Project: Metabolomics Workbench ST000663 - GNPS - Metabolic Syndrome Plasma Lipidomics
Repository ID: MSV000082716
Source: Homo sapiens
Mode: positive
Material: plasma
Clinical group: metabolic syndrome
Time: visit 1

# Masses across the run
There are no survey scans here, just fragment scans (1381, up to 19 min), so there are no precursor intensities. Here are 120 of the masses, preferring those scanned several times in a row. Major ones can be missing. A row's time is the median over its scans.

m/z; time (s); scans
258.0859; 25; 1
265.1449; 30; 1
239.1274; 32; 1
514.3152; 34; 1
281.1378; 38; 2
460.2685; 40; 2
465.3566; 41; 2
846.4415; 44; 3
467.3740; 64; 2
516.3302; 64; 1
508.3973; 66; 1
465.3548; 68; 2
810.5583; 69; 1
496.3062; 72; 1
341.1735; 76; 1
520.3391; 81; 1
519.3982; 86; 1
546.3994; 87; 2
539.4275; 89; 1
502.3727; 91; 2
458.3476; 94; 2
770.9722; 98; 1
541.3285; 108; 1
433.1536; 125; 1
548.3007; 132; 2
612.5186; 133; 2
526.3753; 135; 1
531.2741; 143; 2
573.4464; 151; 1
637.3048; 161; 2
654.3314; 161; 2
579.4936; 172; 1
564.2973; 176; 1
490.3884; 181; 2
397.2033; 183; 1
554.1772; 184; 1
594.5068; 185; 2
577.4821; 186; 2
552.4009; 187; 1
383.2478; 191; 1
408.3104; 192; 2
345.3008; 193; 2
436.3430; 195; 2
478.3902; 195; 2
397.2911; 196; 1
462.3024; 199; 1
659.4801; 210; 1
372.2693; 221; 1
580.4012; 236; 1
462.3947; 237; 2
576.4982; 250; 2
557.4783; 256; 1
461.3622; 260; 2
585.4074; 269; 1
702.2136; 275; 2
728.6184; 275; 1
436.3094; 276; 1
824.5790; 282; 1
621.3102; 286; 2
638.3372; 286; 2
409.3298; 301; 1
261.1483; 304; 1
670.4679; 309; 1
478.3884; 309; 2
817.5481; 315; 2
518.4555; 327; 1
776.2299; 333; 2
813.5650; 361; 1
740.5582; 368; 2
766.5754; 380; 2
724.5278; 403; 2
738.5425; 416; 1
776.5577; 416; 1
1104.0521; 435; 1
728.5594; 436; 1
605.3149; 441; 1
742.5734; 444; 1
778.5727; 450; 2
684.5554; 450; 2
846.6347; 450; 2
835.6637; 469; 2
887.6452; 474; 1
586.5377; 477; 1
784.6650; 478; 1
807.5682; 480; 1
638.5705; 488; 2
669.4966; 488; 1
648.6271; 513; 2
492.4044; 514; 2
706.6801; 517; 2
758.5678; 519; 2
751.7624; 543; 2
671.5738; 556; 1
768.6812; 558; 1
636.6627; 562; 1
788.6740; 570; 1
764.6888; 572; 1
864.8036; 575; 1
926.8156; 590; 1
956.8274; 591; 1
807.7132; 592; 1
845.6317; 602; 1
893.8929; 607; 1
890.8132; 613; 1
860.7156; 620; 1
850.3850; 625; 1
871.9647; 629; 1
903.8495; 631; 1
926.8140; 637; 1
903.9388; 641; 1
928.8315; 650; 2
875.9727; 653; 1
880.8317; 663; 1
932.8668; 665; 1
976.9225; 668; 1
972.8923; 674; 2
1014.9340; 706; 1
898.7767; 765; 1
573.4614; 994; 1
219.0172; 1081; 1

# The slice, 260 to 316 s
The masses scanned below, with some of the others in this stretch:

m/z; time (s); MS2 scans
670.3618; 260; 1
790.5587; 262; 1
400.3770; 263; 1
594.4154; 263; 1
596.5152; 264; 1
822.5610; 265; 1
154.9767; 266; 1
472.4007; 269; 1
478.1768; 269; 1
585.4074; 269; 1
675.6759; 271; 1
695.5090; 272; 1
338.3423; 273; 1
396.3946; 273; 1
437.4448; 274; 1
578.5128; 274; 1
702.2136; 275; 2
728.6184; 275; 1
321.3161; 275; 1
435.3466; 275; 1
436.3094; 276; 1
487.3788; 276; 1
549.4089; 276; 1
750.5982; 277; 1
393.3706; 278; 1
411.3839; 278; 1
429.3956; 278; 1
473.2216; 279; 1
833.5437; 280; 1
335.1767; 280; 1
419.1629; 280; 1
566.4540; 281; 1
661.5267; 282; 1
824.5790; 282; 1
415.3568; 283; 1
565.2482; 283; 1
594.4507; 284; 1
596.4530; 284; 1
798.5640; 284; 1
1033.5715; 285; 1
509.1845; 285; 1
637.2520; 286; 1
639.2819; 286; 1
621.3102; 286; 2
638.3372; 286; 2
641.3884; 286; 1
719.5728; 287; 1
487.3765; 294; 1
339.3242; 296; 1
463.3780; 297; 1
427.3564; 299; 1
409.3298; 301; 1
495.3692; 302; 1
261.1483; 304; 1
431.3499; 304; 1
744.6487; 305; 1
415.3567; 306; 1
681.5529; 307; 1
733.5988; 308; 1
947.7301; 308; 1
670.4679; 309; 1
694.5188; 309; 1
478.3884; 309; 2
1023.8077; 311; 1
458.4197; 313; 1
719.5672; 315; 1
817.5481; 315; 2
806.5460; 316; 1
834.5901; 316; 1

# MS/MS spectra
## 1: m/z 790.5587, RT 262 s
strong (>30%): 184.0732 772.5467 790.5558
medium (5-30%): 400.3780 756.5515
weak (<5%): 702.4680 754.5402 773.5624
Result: Ion formula probably C42H81NO10P+.
Annotated peaks:
  184.0732: C5H15NO4P+
  400.3780: C24H50NO3+
  702.4680: C37H69NO9P+ loss of C5H12O
  754.5402: C42H77NO8P+ loss of 2 H2O
  772.5467: C42H79NO9P+ loss of H2O
  790.5558: precursor

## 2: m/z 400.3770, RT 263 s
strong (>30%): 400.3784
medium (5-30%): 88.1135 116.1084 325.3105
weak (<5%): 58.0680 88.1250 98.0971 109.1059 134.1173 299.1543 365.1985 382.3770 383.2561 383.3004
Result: Ion formula probably C24H50NO3+. A better scan would help confirm this.

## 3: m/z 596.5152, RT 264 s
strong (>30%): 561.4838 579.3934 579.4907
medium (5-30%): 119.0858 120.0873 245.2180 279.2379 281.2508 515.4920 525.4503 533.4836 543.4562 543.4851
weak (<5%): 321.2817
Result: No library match. No formula scored well. Precursor loses NH3 to 579.4907. Low-mass fragments fit 119.0858 C9H11+.

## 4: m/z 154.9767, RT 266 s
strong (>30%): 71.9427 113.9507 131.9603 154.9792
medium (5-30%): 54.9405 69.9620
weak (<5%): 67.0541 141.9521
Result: Reads as inorganic or metal-containing ion.

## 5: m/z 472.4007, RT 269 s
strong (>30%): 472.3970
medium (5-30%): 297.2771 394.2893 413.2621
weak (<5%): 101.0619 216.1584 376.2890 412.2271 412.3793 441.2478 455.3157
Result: Ion formula probably C27H54NO5+. A better scan would help confirm this.

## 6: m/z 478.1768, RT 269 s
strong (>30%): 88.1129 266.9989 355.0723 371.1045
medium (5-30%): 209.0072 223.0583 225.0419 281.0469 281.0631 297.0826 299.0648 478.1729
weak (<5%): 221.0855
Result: Reads as siloxane background ion. A better scan would help confirm this.

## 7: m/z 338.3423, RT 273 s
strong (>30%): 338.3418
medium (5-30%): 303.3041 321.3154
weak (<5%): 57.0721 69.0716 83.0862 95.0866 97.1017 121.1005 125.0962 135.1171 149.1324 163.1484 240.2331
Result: [M+H]+ of C22H43NO. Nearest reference: FA 22:1 amide; the fit is partial. Double-bond position and branching are not determined.
Annotated peaks:
  83.0862: C6H11+
  95.0866: C7H11+
  97.1017: C7H13+
  121.1005: C9H13+
  125.0962: C8H13O+
  135.1171: C10H15+
  149.1324: C11H17+
  163.1484: C12H19+
  240.2331: C15H30NO+ loss of C7H14
  303.3041: C22H39+ loss of H2O + NH3
  321.3154: C22H41O+ loss of NH3
  338.3418: precursor

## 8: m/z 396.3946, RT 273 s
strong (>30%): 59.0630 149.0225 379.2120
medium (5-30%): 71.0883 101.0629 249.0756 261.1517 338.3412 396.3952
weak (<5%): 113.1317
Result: Ion formula probably C24H50N3O+. This ion alone may not settle the call. Some main peaks are unassigned, so the spectrum may be mixed.

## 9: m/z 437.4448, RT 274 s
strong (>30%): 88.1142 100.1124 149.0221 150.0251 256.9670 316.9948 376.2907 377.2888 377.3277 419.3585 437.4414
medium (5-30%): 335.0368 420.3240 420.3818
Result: Ion formula probably C28H57N2O+. A better scan would help confirm this.

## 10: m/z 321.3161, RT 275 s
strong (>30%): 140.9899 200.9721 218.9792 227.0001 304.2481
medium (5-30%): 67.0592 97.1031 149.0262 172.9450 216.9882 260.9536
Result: Appears at about the same time as scan 7, and the two masses fit one molecule, C22H43NO, as [M+H]+ there and [M+H-NH3]+ here. The ion is then C22H41O+.

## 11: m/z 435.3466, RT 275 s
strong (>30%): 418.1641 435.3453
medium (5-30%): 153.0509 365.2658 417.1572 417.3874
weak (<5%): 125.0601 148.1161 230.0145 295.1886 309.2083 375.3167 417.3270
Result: Ion formula probably C27H47O4+. A better scan would help confirm this. Some main peaks are unassigned, so the spectrum may be mixed.

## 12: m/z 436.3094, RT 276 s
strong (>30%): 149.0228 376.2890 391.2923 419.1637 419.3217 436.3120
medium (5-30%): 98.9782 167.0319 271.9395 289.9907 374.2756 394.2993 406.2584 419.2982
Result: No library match. No formula scored well. Precursor loses C2H2O to 394.2993, C2H4O2 to 376.2890.

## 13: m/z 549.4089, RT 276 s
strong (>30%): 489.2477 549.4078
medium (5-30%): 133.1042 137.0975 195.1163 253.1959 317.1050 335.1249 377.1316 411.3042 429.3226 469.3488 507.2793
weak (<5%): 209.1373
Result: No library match. No formula scored well.

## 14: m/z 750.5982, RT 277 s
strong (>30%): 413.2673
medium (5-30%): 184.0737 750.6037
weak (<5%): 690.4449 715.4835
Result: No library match. Tentative formulas, best first: C41H85NO8P+, score 0.56. The first would be C41H84NO8P as [M+H]+. Under C41H85NO8P+: fragments: 413.2673 C19H42O7P+, 184.0737 C5H15NO4P+.

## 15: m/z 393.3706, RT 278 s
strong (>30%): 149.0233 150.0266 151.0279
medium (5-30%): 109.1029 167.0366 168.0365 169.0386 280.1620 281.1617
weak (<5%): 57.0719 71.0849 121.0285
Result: Ion formula probably C26H49O2+. This ion alone may not settle the call. Some main peaks are unassigned, so the spectrum may be mixed.

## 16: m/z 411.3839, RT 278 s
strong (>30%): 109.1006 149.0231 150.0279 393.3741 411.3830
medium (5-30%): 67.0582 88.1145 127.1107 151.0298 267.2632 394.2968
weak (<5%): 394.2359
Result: Ion formula C26H51O3+; adduct and structure open.

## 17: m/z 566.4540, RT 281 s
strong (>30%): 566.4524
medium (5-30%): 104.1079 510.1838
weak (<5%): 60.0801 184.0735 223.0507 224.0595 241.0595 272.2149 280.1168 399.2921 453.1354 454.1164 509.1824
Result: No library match. No formula scored well. Low-mass fragments fit 104.1079 C5H14NO+, 60.0801 C3H10N+. Possible markers: 104.1079 (choline).

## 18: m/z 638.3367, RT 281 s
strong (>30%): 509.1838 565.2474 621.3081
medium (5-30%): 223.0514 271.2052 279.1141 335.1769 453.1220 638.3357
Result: Ion formula probably C33H54NO7P2+.
Possible structures for C33H50O7P2 [M+NH4]+ (probability):
  CC(C)(C)c1ccc(OP2OCC3(CO2)COP(=O)(Oc2ccc(C(C)(C)C)cc2C(C)(C)C)OC3)c(C(C)(C)C)c1 (0.39)
  not listed (0.61)
Annotated peaks:
  223.0514: C11H12O3P+
  271.2052: C19H27O+
  453.1220: C21H27O7P2+
  509.1838: C25H35O7P2+
  565.2474: C29H43O7P2+ loss of C4H11N
  621.3081: C33H51O7P2+ loss of NH3
  638.3357: precursor

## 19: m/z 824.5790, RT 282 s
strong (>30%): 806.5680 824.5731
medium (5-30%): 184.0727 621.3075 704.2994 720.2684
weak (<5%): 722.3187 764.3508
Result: A weak lead: PC 38:5;O, C46H82NO9P, [M+H]+.
Annotated peaks:
  184.0727: C5H15NO4P+
  806.5680: C46H81NO8P+ loss of H2O
  824.5731: precursor

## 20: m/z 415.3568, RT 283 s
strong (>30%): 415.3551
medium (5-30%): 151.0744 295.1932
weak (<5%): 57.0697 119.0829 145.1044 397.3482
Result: Ion formula probably C28H47O2+.
Possible structures for C28H46O2 [M+H]+ (probability):
  CC(=CCCC(C)CCCC1(C)CCc2cc(O)c(C)c(C)c2O1)CCCC(C)C (0.16)
  CC(C)=CCCC(C)CCCC(C)CCCC1(C)CCc2cc(O)c(C)c(C)c2O1 (0.07)
  CC(C)=CCCC(C)CCCC(C)CCCC1(C)CCc2c(C)c(O)cc(C)c2O1 (0.06)
  CC(=CCCC1(C)CCc2cc(O)c(C)c(C)c2O1)CCCC(C)CCCC(C)C (0.05)
  1-[4-(4-heptylcyclohexyl)phenyl]-2-hexoxypropan-1-one, CCCCCCCC1CCC(c2ccc(C(=O)C(C)OCCCCCC)cc2)CC1 (0.03)
  not listed (0.63)
Annotated peaks:
  57.0697: C4H9+
  151.0744: C9H11O2+
  397.3482: C28H45O+ loss of H2O
  415.3551: precursor

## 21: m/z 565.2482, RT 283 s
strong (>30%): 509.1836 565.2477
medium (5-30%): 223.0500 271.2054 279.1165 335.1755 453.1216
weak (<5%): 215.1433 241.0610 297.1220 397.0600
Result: Ion formula probably C29H43O7P2+.
Annotated peaks:
  223.0500: C4H17O6P2+
  271.2054: C19H27O+
  397.0600: C17H19O7P2+
  453.1216: C21H27O7P2+
  509.1836: C25H35O7P2+ loss of C4H8
  565.2477: precursor

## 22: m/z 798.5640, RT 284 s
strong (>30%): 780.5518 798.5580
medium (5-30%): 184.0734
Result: Ion C44H81NO9P+, likely [M+H]+ of C44H80NO9P; structure open. Likely class: Glycerophospholipids. A better scan would help confirm this.
Annotated peaks:
  184.0734: C5H15NO4P+
  780.5518: C44H79NO8P+ loss of H2O
  798.5580: precursor

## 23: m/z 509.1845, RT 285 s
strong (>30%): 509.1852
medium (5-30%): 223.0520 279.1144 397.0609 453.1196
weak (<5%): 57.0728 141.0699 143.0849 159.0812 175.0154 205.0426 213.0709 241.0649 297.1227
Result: Reads as metal adduct ion.

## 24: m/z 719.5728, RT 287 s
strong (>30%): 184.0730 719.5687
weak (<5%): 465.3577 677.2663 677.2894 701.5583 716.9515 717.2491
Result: Ion C39H80N2O7P+, likely [M+H]+ of C39H79N2O7P; structure open.
Annotated peaks:
  184.0730: C5H15NO4P+
  701.5583: C39H78N2O6P+ loss of H2O
  719.5687: precursor

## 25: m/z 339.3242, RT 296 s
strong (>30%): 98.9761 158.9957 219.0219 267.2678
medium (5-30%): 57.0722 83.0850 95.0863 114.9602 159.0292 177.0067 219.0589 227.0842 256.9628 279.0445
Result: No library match. No formula scored well. Low-mass fragments fit 95.0863 C7H11+, 83.0850 C6H11+.

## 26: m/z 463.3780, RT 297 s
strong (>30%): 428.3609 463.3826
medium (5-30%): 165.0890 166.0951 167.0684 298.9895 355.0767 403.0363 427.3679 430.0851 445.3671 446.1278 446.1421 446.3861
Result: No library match. No formula scored well. Precursor loses H2O to 445.3671.

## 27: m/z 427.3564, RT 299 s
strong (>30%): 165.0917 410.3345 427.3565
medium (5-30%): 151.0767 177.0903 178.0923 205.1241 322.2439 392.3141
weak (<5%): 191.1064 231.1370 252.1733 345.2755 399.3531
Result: Ion formula C29H47O2+; adduct and structure open. A better scan would help confirm this.

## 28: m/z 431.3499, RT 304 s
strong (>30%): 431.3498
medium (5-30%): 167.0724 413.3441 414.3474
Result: Ion formula probably C28H47O3+. A better scan would help confirm this.
Annotated peaks:
  413.3441: C28H45O2+ loss of H2O
  414.3474: C28H46O2+•
  431.3498: precursor

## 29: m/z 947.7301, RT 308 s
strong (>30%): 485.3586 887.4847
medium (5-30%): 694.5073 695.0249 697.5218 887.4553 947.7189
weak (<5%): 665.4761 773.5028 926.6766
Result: Ion formula probably C58H100NaO8+. This ion alone may not settle the call.
Annotated peaks:
  485.3586: C29H50NaO4+

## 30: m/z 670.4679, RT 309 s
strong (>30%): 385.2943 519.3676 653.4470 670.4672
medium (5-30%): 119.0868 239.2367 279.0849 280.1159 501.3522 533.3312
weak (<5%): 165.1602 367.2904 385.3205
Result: Ion formula probably C40H64NO7+.

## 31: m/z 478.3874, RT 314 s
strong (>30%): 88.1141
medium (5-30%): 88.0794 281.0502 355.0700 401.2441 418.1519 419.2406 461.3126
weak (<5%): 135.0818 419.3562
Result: Ion formula C29H52NO4+; adduct and structure open. A better scan would help confirm this. Some main peaks are unassigned, so the spectrum may be mixed.

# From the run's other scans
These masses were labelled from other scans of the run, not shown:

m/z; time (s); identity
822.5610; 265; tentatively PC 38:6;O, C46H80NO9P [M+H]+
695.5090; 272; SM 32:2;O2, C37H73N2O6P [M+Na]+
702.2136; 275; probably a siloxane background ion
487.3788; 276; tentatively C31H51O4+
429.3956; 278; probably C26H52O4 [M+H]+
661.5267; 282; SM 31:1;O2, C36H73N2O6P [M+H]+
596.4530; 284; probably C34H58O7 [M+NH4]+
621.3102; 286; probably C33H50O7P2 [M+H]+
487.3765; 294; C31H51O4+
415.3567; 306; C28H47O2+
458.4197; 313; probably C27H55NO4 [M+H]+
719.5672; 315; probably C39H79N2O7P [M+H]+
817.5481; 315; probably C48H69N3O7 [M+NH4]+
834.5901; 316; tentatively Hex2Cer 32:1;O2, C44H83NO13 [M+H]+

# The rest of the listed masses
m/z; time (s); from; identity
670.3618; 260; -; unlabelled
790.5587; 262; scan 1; tentatively C42H81NO10P+
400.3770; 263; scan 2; tentatively C24H50NO3+
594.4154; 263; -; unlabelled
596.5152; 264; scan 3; unlabelled
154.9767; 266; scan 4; probably an inorganic or metal-containing ion
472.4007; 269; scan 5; tentatively C27H54NO5+
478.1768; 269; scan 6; probably a siloxane background ion
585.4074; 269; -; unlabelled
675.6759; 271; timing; probably [2M+H]+ of the molecule that gives 338.3423 (tentatively FA 22:1 amide or an isomer), usually a lab contaminant
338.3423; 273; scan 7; tentatively FA 22:1 amide or an isomer, C22H43NO [M+H]+, usually a lab contaminant
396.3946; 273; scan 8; tentatively C24H50N3O+ (the spectrum may be mixed)
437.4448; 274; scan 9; tentatively C28H57N2O+
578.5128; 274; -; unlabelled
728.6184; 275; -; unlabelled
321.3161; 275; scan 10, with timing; probably [M+H-NH3]+ of the molecule that gives 338.3423 (tentatively FA 22:1 amide or an isomer), usually a lab contaminant
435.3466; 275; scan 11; tentatively C27H47O4+ (the spectrum may be mixed)
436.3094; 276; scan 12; unlabelled
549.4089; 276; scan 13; unlabelled
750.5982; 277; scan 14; unlabelled
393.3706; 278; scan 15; tentatively C26H49O2+ (the spectrum may be mixed)
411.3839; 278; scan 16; probably C26H51O3+
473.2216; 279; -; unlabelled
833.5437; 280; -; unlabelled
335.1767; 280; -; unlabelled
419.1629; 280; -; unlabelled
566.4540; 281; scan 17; unlabelled
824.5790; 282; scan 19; tentatively PC 38:5;O, C46H82NO9P [M+H]+
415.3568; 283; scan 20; tentatively C28H47O2+
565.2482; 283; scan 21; tentatively C29H43O7P2+
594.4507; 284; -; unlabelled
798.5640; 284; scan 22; probably C44H80NO9P [M+H]+
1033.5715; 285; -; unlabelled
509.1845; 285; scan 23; probably a metal adduct ion
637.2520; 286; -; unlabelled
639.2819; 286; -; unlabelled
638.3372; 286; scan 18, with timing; probably [M+NH4]+ of the molecule that gives 621.3102 (C33H50O7P2)
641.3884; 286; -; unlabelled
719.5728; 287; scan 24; probably C39H79N2O7P [M+H]+
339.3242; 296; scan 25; unlabelled
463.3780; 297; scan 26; unlabelled
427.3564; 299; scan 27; probably C29H47O2+
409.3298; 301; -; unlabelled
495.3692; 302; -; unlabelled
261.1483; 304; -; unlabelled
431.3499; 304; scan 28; tentatively C28H47O3+
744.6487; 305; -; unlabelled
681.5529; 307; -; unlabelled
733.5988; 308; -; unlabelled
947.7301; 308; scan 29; tentatively C58H100NaO8+
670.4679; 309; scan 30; tentatively C40H64NO7+
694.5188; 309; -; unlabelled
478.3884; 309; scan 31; probably C29H52NO4+ (the spectrum may be mixed)
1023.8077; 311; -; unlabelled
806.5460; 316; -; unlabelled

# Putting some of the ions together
- At 273 s, 3 masses probably come from one molecule, tentatively FA 22:1 amide or an isomer (C22H43NO), usually a lab contaminant: 338.3423 [M+H]+, 675.6759 [2M+H]+ and 321.3161 [M+H-NH3]+.
- At 286 s, 2 masses probably come from one molecule, C33H50O7P2: 621.3102 [M+H]+ and 638.3372 [M+NH4]+.